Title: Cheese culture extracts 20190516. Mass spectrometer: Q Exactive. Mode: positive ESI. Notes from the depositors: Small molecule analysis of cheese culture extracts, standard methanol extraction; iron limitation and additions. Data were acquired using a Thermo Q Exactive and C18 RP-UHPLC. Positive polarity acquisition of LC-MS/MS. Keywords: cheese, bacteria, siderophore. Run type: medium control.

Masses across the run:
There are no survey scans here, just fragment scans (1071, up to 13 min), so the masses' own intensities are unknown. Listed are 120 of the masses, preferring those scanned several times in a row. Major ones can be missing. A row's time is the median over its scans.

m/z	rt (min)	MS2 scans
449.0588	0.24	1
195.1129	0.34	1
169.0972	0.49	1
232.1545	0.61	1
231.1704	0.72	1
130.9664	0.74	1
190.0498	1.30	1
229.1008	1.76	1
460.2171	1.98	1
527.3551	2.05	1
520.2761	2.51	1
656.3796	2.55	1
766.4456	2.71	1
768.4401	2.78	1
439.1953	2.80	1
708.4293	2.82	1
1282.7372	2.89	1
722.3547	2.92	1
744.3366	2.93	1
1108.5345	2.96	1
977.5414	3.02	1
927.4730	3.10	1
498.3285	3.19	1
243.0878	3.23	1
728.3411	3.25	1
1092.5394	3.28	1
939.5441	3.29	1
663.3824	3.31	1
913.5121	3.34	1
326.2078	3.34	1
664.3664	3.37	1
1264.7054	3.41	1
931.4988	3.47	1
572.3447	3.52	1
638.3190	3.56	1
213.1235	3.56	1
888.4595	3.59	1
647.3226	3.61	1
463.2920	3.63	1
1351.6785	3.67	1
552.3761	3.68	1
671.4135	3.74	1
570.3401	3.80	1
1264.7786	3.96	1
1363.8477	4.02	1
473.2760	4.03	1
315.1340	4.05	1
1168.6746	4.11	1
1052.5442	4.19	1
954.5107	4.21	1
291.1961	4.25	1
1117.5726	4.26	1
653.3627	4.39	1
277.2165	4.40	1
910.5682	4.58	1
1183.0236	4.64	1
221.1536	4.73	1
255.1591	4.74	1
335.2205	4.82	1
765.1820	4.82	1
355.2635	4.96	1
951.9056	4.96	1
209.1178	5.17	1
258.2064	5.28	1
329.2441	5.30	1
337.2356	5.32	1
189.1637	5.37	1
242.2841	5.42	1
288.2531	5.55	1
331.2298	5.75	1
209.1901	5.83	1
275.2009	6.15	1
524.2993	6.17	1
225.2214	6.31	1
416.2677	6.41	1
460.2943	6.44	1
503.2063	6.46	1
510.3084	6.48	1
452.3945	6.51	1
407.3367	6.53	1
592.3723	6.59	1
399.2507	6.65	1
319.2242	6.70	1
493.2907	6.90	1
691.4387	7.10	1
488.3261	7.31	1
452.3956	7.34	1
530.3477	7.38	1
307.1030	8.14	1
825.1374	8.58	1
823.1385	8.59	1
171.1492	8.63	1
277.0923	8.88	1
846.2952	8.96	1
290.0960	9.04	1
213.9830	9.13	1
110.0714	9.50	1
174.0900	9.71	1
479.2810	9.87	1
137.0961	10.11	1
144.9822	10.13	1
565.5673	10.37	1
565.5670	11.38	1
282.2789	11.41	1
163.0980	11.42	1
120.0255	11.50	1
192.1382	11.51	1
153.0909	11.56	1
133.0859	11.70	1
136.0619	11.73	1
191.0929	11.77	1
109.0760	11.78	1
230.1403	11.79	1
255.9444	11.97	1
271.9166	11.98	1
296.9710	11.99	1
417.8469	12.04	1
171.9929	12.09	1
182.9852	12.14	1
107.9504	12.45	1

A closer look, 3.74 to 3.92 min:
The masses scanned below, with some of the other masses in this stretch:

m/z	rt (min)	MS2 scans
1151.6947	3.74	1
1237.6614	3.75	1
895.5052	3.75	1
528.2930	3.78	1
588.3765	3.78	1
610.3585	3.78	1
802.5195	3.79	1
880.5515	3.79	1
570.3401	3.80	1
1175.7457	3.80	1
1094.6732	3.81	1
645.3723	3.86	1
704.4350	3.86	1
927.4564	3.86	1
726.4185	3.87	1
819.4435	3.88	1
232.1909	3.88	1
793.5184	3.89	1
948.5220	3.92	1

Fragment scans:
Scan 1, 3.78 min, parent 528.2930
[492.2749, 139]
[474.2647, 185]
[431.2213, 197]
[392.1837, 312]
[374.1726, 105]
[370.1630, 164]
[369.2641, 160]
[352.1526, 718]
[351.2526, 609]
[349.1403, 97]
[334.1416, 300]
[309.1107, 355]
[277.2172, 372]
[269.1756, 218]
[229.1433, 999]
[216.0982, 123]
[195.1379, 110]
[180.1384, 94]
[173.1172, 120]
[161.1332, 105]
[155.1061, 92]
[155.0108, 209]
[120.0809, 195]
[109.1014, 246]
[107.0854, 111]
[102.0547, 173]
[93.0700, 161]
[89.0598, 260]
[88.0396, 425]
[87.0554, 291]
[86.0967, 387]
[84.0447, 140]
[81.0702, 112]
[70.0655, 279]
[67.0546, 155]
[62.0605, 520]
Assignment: Best ion formula, uncertain: C23H47NO10P+.
Fragment ions:
- m/z 62.0605 C2H8NO+
- m/z 67.0546 C5H7+
- m/z 70.0655 C4H8N+
- m/z 81.0702 C6H9+
- m/z 84.0447 C4H6NO+
- m/z 86.0967 C5H12N+
- m/z 88.0396 C3H6NO2+
- m/z 89.0598 C4H9O2+
- m/z 93.0700 C7H9+
- m/z 102.0547 C4H8NO2+
- m/z 107.0854 C8H11+
- m/z 109.1014 C8H13+
- m/z 120.0809 C8H10N+
- m/z 155.0108 C3H8O5P+
- m/z 155.1061 C9H15O2+
- m/z 161.1332 C12H17+
- m/z 173.1172 C9H17O3+
- m/z 180.1384 C11H18NO+
- m/z 195.1379 C12H19O2+
- m/z 229.1433 C12H21O4+
- m/z 269.1756 C15H25O4+
- m/z 277.2172 C18H29O2+
- m/z 309.1107 C12H22O7P+
- m/z 351.2526 C21H35O4+
- m/z 352.1526 C14H27NO7P+ loss of C9H20O3
- m/z 369.2641 C21H37O5+
- m/z 370.1630 C14H29NO8P+ loss of C9H18O2
- m/z 431.2213 C21H36O7P+

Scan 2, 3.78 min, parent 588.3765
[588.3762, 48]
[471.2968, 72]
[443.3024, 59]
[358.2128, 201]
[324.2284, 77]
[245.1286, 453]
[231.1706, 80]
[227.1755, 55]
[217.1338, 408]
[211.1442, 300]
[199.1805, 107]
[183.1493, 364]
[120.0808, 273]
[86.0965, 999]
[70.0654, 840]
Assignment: [M+H]+ of C31H49N5O6; a weak lead is CCC(C)C(NC(=O)C1CCCN1C(=O)C(N)Cc1ccccc1)C(=O)NC(CC(C)C)C(=O)NC(C(=O)O)C(C)C or something close to it. Class: Polypeptides.
Fragment ions:
- m/z 70.0654 C4H8N+
- m/z 86.0965 C5H12N+
- m/z 120.0808 C8H10N+
- m/z 183.1493 C10H19N2O+
- m/z 199.1805 C11H23N2O+
- m/z 211.1442 C11H19N2O2+
- m/z 217.1338 C13H17N2O+
- m/z 227.1755 C12H23N2O2+
- m/z 231.1706 C11H23N2O3+
- m/z 245.1286 C14H17N2O2+
- m/z 324.2284 C17H30N3O3+
- m/z 358.2128 C20H28N3O3+
- m/z 443.3024 C25H39N4O3+ loss of C6H11NO3
- m/z 471.2968 C26H39N4O4+ loss of C5H11NO2
- m/z 588.3762 C31H50N5O6+ precursor

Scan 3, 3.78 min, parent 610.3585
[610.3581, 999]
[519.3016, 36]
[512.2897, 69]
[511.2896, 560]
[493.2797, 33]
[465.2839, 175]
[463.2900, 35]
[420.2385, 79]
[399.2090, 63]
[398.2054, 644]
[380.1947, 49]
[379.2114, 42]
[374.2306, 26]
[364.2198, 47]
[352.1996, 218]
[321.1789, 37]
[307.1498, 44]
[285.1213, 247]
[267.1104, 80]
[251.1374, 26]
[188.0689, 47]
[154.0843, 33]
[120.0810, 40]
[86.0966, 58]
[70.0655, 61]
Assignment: Elutes with scan 2, and together they fit one molecule, C31H49N5O6, as [M+H]+ there and [M+Na]+ here. From this scan alone: [M+Na]+ of C31H49N5O6; a weak lead is CCC(C)C(NC(=O)C(NC(=O)C1CCCN1C(=O)C(N)Cc1ccccc1)C(C)CC)C(=O)NC(C(=O)O)C(C)C or something close to it. Class: Polypeptides.
Fragment ions:
- m/z 70.0655 C4H8N+
- m/z 86.0966 C5H12N+
- m/z 120.0810 C8H10N+
- m/z 154.0843 C6H13NNaO2+
- m/z 188.0689 C9H11NNaO2+
- m/z 251.1374 C11H20N2NaO3+
- m/z 267.1104 C14H16N2NaO2+
- m/z 285.1213 C14H18N2NaO3+
- m/z 321.1789 C15H26N2NaO4+
- m/z 352.1996 C19H27N3NaO2+
- m/z 364.2198 C14H30N5O6+
- m/z 374.2306 C20H33NNaO4+
- m/z 380.1947 C20H27N3NaO3+
- m/z 398.2054 C20H29N3NaO4+
- m/z 463.2900 C22H40N4NaO5+ loss of C9H9NO
- m/z 465.2839 C25H38N4NaO3+ loss of C6H11NO3
- m/z 493.2797 C26H38N4NaO4+ loss of C5H11NO2
- m/z 511.2896 C26H40N4NaO5+ loss of C5H9NO
- m/z 610.3581 C31H49N5NaO6+ precursor

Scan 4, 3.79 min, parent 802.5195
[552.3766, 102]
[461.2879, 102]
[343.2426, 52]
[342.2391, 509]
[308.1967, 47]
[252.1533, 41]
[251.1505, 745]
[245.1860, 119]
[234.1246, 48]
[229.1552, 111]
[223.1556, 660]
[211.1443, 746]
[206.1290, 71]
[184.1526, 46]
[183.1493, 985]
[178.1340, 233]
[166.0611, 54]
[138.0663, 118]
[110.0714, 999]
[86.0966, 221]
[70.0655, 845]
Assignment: [M+H]+ of C40H67N9O8; a weak lead is CC(C)CC(NC(=O)C(CC(C)C)NC(=O)C1CCCN1C(=O)C(CC(C)C)NC(=O)C1CCCN1C(=O)C(CC(C)C)NC(=O)C(N)Cc1cnc[nH]1)C(=O)O or something close to it.
Fragment ions:
- m/z 70.0655 C4H8N+
- m/z 86.0966 C5H12N+
- m/z 110.0714 C5H8N3+
- m/z 138.0663 C6H8N3O+
- m/z 166.0611 C7H8N3O2+
- m/z 178.1340 C10H16N3+
- m/z 183.1493 C10H19N2O+
- m/z 206.1290 C11H16N3O+
- m/z 211.1443 C11H19N2O2+
- m/z 223.1556 C11H19N4O+
- m/z 229.1552 C11H21N2O3+
- m/z 234.1246 C12H16N3O2+
- m/z 245.1860 C12H25N2O3+
- m/z 251.1505 C12H19N4O2+
- m/z 308.1967 C16H26N3O3+
- m/z 342.2391 C17H32N3O4+
- m/z 461.2879 C23H37N6O4+

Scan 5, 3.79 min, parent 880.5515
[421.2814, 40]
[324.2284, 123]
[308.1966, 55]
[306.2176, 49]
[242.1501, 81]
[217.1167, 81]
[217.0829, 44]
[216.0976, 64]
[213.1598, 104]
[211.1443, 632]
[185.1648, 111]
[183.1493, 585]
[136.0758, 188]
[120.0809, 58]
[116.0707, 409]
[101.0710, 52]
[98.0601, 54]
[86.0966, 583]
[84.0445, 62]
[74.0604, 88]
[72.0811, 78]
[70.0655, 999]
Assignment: Fragments with one fitting formula: 136.0758 C8H10NO+, 120.0809 C8H10N+, 116.0707 C5H10NO2+, 101.0710 C4H9N2O+, 98.0601 C5H8NO+, 86.0966 C5H12N+, 84.0445 C4H6NO+, 74.0604 C3H8NO+, 72.0811 C4H10N+, 70.0655 C4H8N+. Commonly read as 136.0758 (tyrosine immonium), 86.0966 (leucine or isoleucine immonium), 70.0655 (proline immonium), though other structures fit.

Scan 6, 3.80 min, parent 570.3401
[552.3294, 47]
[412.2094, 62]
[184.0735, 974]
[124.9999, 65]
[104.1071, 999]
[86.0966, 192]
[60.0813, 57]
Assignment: A weak lead: LPC 18:1;O3, C26H52NO10P, [M+H]+.
Fragment ions:
- m/z 60.0813 C3H10N+
- m/z 86.0966 C5H12N+
- m/z 104.1071 C5H14NO+
- m/z 124.9999 C2H6O4P+
- m/z 184.0735 C5H15NO4P+
- m/z 412.2094 C17H35NO8P+ loss of C9H18O2
- m/z 552.3294 C26H51NO9P+ loss of H2O

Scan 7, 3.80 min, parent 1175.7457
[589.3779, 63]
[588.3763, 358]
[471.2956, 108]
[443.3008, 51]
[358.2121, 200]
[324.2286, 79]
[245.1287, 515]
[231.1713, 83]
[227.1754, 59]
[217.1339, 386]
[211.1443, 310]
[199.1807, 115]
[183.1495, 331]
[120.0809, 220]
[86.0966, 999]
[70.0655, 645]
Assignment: Appears at about the same time as scan 2, and the two masses fit one molecule, C31H49N5O6, as [M+H]+ there and [2M+H]+ here. [2M+H]+ of C31H49N5O6; a weak lead is CCC(C)C(NC(=O)C1CCCN1C(=O)C(N)Cc1ccccc1)C(=O)NC(CC(C)C)C(=O)NC(C(=O)O)C(C)C or something close to it. Class: Polypeptides. This ion alone may not settle the call.
Fragment ions:
- m/z 70.0655 C4H8N+
- m/z 86.0966 C5H12N+
- m/z 120.0809 C8H10N+
- m/z 183.1495 C10H19N2O+
- m/z 199.1807 C11H23N2O+
- m/z 211.1443 C11H19N2O2+
- m/z 217.1339 C13H17N2O+
- m/z 227.1754 C12H23N2O2+
- m/z 231.1713 C11H23N2O3+
- m/z 245.1287 C14H17N2O2+
- m/z 324.2286 C17H30N3O3+
- m/z 358.2121 C20H28N3O3+

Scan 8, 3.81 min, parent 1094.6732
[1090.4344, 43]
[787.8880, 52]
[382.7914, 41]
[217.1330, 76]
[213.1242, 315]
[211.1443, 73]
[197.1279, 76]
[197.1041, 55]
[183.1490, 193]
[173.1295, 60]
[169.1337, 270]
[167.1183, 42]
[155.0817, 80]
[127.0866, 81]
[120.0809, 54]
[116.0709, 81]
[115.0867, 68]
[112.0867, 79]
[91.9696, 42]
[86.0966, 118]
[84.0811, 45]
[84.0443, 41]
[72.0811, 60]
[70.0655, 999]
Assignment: Fragments with one fitting formula: 169.1337 C9H17N2O+, 155.0817 C7H11N2O2+, 127.0866 C6H11N2O+, 120.0809 C8H10N+, 116.0709 C5H10NO2+, 115.0867 C5H11N2O+, 112.0867 C5H10N3+, 86.0966 C5H12N+, 72.0811 C4H10N+, 70.0655 C4H8N+. Commonly read as 70.0655 (proline immonium), though other structures fit.

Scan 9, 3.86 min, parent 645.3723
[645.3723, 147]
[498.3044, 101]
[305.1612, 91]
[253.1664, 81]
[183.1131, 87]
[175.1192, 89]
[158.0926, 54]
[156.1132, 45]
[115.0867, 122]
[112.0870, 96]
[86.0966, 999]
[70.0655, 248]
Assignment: Fragments with one fitting formula: 158.0926 C6H12N3O2+, 115.0867 C5H11N2O+, 112.0870 C5H10N3+, 86.0966 C5H12N+, 70.0655 C4H8N+. Commonly read as 86.0966 (leucine or isoleucine immonium), 70.0655 (proline immonium), though other structures fit.

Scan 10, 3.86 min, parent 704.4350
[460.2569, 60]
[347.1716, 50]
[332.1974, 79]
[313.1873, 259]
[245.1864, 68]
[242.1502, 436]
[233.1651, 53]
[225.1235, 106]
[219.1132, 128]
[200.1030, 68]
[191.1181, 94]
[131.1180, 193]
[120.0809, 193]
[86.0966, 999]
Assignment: Formula candidates: C35H58N7O8+, score 0.10. Fragments with one fitting formula: 131.1180 C6H15N2O+, 120.0809 C8H10N+, 86.0966 C5H12N+. Commonly read as 120.0809 (phenylalanine immonium), 86.0966 (leucine or isoleucine immonium), though other structures fit.

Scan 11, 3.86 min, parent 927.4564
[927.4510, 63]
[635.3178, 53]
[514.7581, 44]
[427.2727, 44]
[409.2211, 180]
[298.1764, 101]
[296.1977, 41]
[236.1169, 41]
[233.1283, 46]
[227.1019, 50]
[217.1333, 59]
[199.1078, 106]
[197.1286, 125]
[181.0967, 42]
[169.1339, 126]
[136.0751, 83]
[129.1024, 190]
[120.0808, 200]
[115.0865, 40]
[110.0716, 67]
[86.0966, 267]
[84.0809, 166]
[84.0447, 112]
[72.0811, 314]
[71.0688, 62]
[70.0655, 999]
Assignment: Best ion formula, uncertain: C46H64N8NaO11+. This ion alone may not settle the call.
Fragment ions:
- m/z 70.0655 C4H8N+
- m/z 72.0811 C4H10N+
- m/z 84.0447 C4H6NO+
- m/z 84.0809 C5H10N+
- m/z 86.0966 C5H12N+
- m/z 110.0716 C5H8N3+
- m/z 115.0865 C5H11N2O+
- m/z 120.0808 C8H10N+
- m/z 129.1024 C6H13N2O+
- m/z 136.0751 C8H10NO+
- m/z 169.1339 C9H17N2O+
- m/z 181.0967 C9H13N2O2+
- m/z 197.1286 C10H17N2O2+
- m/z 199.1078 C9H15N2O3+
- m/z 217.1333 C13H17N2O+
- m/z 233.1283 C13H17N2O2+
- m/z 236.1169 C13H15N3Na+
- m/z 296.1977 C15H26N3O3+
- m/z 427.2727 C27H36N2NaO+
- m/z 927.4510 C46H64N8NaO11+ precursor

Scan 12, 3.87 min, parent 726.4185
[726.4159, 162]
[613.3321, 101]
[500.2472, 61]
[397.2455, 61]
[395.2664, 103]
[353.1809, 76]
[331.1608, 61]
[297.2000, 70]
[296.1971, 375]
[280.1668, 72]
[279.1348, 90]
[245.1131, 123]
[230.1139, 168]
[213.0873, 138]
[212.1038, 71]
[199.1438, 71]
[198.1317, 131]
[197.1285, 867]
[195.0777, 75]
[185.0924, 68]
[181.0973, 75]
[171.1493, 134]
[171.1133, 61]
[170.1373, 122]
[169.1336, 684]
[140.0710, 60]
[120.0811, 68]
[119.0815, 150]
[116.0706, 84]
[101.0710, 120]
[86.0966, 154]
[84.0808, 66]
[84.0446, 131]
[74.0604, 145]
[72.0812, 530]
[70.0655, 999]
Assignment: Best ion formula, uncertain: C37H56N7O8+. Class: Carboxylic acids and derivatives.
Fragment ions:
- m/z 70.0655 C4H8N+
- m/z 72.0812 C4H10N+
- m/z 74.0604 C3H8NO+
- m/z 84.0446 C4H6NO+
- m/z 84.0808 C5H10N+
- m/z 86.0966 C5H12N+
- m/z 101.0710 C4H9N2O+
- m/z 116.0706 C5H10NO2+
- m/z 119.0815 C4H11N2O2+
- m/z 120.0811 C8H10N+
- m/z 140.0710 C7H10NO2+
- m/z 169.1336 C9H17N2O+
- m/z 171.1133 C8H15N2O2+
- m/z 171.1493 C9H19N2O+
- m/z 181.0973 C9H13N2O2+
- m/z 185.0924 C8H13N2O3+
- m/z 197.1285 C10H17N2O2+
- m/z 199.1438 C10H19N2O2+
- m/z 212.1038 C9H14N3O3+
- m/z 213.0873 C9H13N2O4+
- m/z 230.1139 C9H16N3O4+
- m/z 245.1131 C10H17N2O5+
- m/z 280.1668 C14H22N3O3+
- m/z 296.1971 C15H26N3O3+
- m/z 331.1608 C13H23N4O6+
- m/z 395.2664 C20H35N4O4+
- m/z 397.2455 C19H33N4O5+
- m/z 500.2472 C20H34N7O8+
- m/z 726.4159 C37H56N7O8+ precursor

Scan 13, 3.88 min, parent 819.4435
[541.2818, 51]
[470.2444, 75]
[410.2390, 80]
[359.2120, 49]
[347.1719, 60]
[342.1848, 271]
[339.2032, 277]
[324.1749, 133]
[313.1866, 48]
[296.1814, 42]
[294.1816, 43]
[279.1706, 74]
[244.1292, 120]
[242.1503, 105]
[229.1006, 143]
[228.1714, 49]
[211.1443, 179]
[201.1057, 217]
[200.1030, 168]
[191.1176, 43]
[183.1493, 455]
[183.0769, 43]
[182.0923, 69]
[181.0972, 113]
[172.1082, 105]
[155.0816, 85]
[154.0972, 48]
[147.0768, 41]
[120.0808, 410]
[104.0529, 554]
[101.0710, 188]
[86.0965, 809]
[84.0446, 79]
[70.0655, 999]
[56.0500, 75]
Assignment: Fragments with one fitting formula: 172.1082 C7H14N3O2+, 155.0816 C7H11N2O2+, 120.0808 C8H10N+, 101.0710 C4H9N2O+, 86.0965 C5H12N+, 84.0446 C4H6NO+, 70.0655 C4H8N+, 56.0500 C3H6N+. Commonly read as 120.0808 (phenylalanine immonium), 86.0965 (leucine or isoleucine immonium), 70.0655 (proline immonium), though other structures fit.

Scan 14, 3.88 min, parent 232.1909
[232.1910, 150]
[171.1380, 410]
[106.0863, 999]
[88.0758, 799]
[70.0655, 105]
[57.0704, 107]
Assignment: [M+H]+ of C12H25NO3, probably N,N-bis(2-hydroxyethyl)octanamide, CCCCCCCC(=O)N(CCO)CCO. Class: Fatty Acyls.
Fragment ions:
- m/z 57.0704 C4H9+ loss of C8H17NO3
- m/z 70.0655 C4H8N+ loss of C8H18O3
- m/z 88.0758 C4H10NO+ loss of C8H16O2
- m/z 106.0863 C4H12NO2+ loss of C8H14O
- m/z 171.1380 C10H19O2+ loss of C2H7NO
- m/z 232.1910 C12H26NO3+ precursor
Chance of each structure for C12H25NO3 [M+H]+:
- N,N-bis(2-hydroxyethyl)octanamide, CCCCCCCC(=O)N(CCO)CCO, p=0.78
- other, p=0.22

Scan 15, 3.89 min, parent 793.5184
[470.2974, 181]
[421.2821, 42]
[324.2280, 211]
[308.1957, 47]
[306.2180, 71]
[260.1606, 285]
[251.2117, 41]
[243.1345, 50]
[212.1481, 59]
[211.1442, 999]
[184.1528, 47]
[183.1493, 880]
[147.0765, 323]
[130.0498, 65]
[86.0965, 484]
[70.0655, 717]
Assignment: C39H69N8O9+; most likely C39H68N8O9 as [M+H]+. No structure assigned. Class: Polypeptides.
Fragment ions:
- m/z 70.0655 C4H8N+
- m/z 86.0965 C5H12N+
- m/z 130.0498 C5H8NO3+
- m/z 147.0765 C5H11N2O3+
- m/z 183.1493 C10H19N2O+
- m/z 211.1442 C11H19N2O2+
- m/z 243.1345 C11H19N2O4+
- m/z 251.2117 C15H27N2O+
- m/z 260.1606 C11H22N3O4+
- m/z 306.2180 C17H28N3O2+
- m/z 324.2280 C17H30N3O3+
- m/z 470.2974 C22H40N5O6+

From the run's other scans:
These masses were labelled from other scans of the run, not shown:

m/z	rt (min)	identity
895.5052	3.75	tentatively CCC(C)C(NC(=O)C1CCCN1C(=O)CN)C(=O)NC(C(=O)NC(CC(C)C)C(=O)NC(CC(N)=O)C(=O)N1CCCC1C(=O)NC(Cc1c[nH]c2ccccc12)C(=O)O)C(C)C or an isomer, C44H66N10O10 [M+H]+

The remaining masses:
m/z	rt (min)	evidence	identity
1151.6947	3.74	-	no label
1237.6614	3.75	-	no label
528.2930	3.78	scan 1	tentatively C23H47NO10P+
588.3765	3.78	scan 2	tentatively CCC(C)C(NC(=O)C1CCCN1C(=O)C(N)Cc1ccccc1)C(=O)NC(CC(C)C)C(=O)NC(C(=O)O)C(C)C or an isomer, C31H49N5O6 [M+H]+
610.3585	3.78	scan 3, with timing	tentatively CCC(C)C(NC(=O)C(NC(=O)C1CCCN1C(=O)C(N)Cc1ccccc1)C(C)CC)C(=O)NC(C(=O)O)C(C)C or an isomer, C31H49N5O6 [M+Na]+, though it may just be [M+Na]+ of the molecule that gives 588.3765 (C31H49N5O6)
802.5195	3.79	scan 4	tentatively CC(C)CC(NC(=O)C(CC(C)C)NC(=O)C1CCCN1C(=O)C(CC(C)C)NC(=O)C1CCCN1C(=O)C(CC(C)C)NC(=O)C(N)Cc1cnc[nH]1)C(=O)O or an isomer, C40H67N9O8 [M+H]+
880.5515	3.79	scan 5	no label
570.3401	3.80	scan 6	tentatively LPC 18:1;O3, C26H52NO10P [M+H]+
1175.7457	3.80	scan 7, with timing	probably [2M+H]+ of the molecule that gives 588.3765 (C31H49N5O6)
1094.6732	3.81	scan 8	no label
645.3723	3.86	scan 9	no label
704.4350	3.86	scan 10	no label
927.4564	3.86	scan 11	tentatively C46H64N8NaO11+
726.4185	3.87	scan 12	tentatively C37H56N7O8+
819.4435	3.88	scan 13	no label
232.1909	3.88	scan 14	likely N,N-bis(2-hydroxyethyl)octanamide, C12H25NO3 [M+H]+, usually a lab contaminant
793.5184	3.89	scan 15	probably C39H68N8O9 [M+H]+
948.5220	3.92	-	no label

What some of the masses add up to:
- At 3.78 min, 2 masses probably come from one molecule, tentatively CCC(C)C(NC(=O)C1CCCN1C(=O)C(N)Cc1ccccc1)C(=O)NC(CC(C)C)C(=O)NC(C(=O)O)C(C)C or an isomer (C31H49N5O6): 588.3765 [M+H]+ and 1175.7457 [2M+H]+.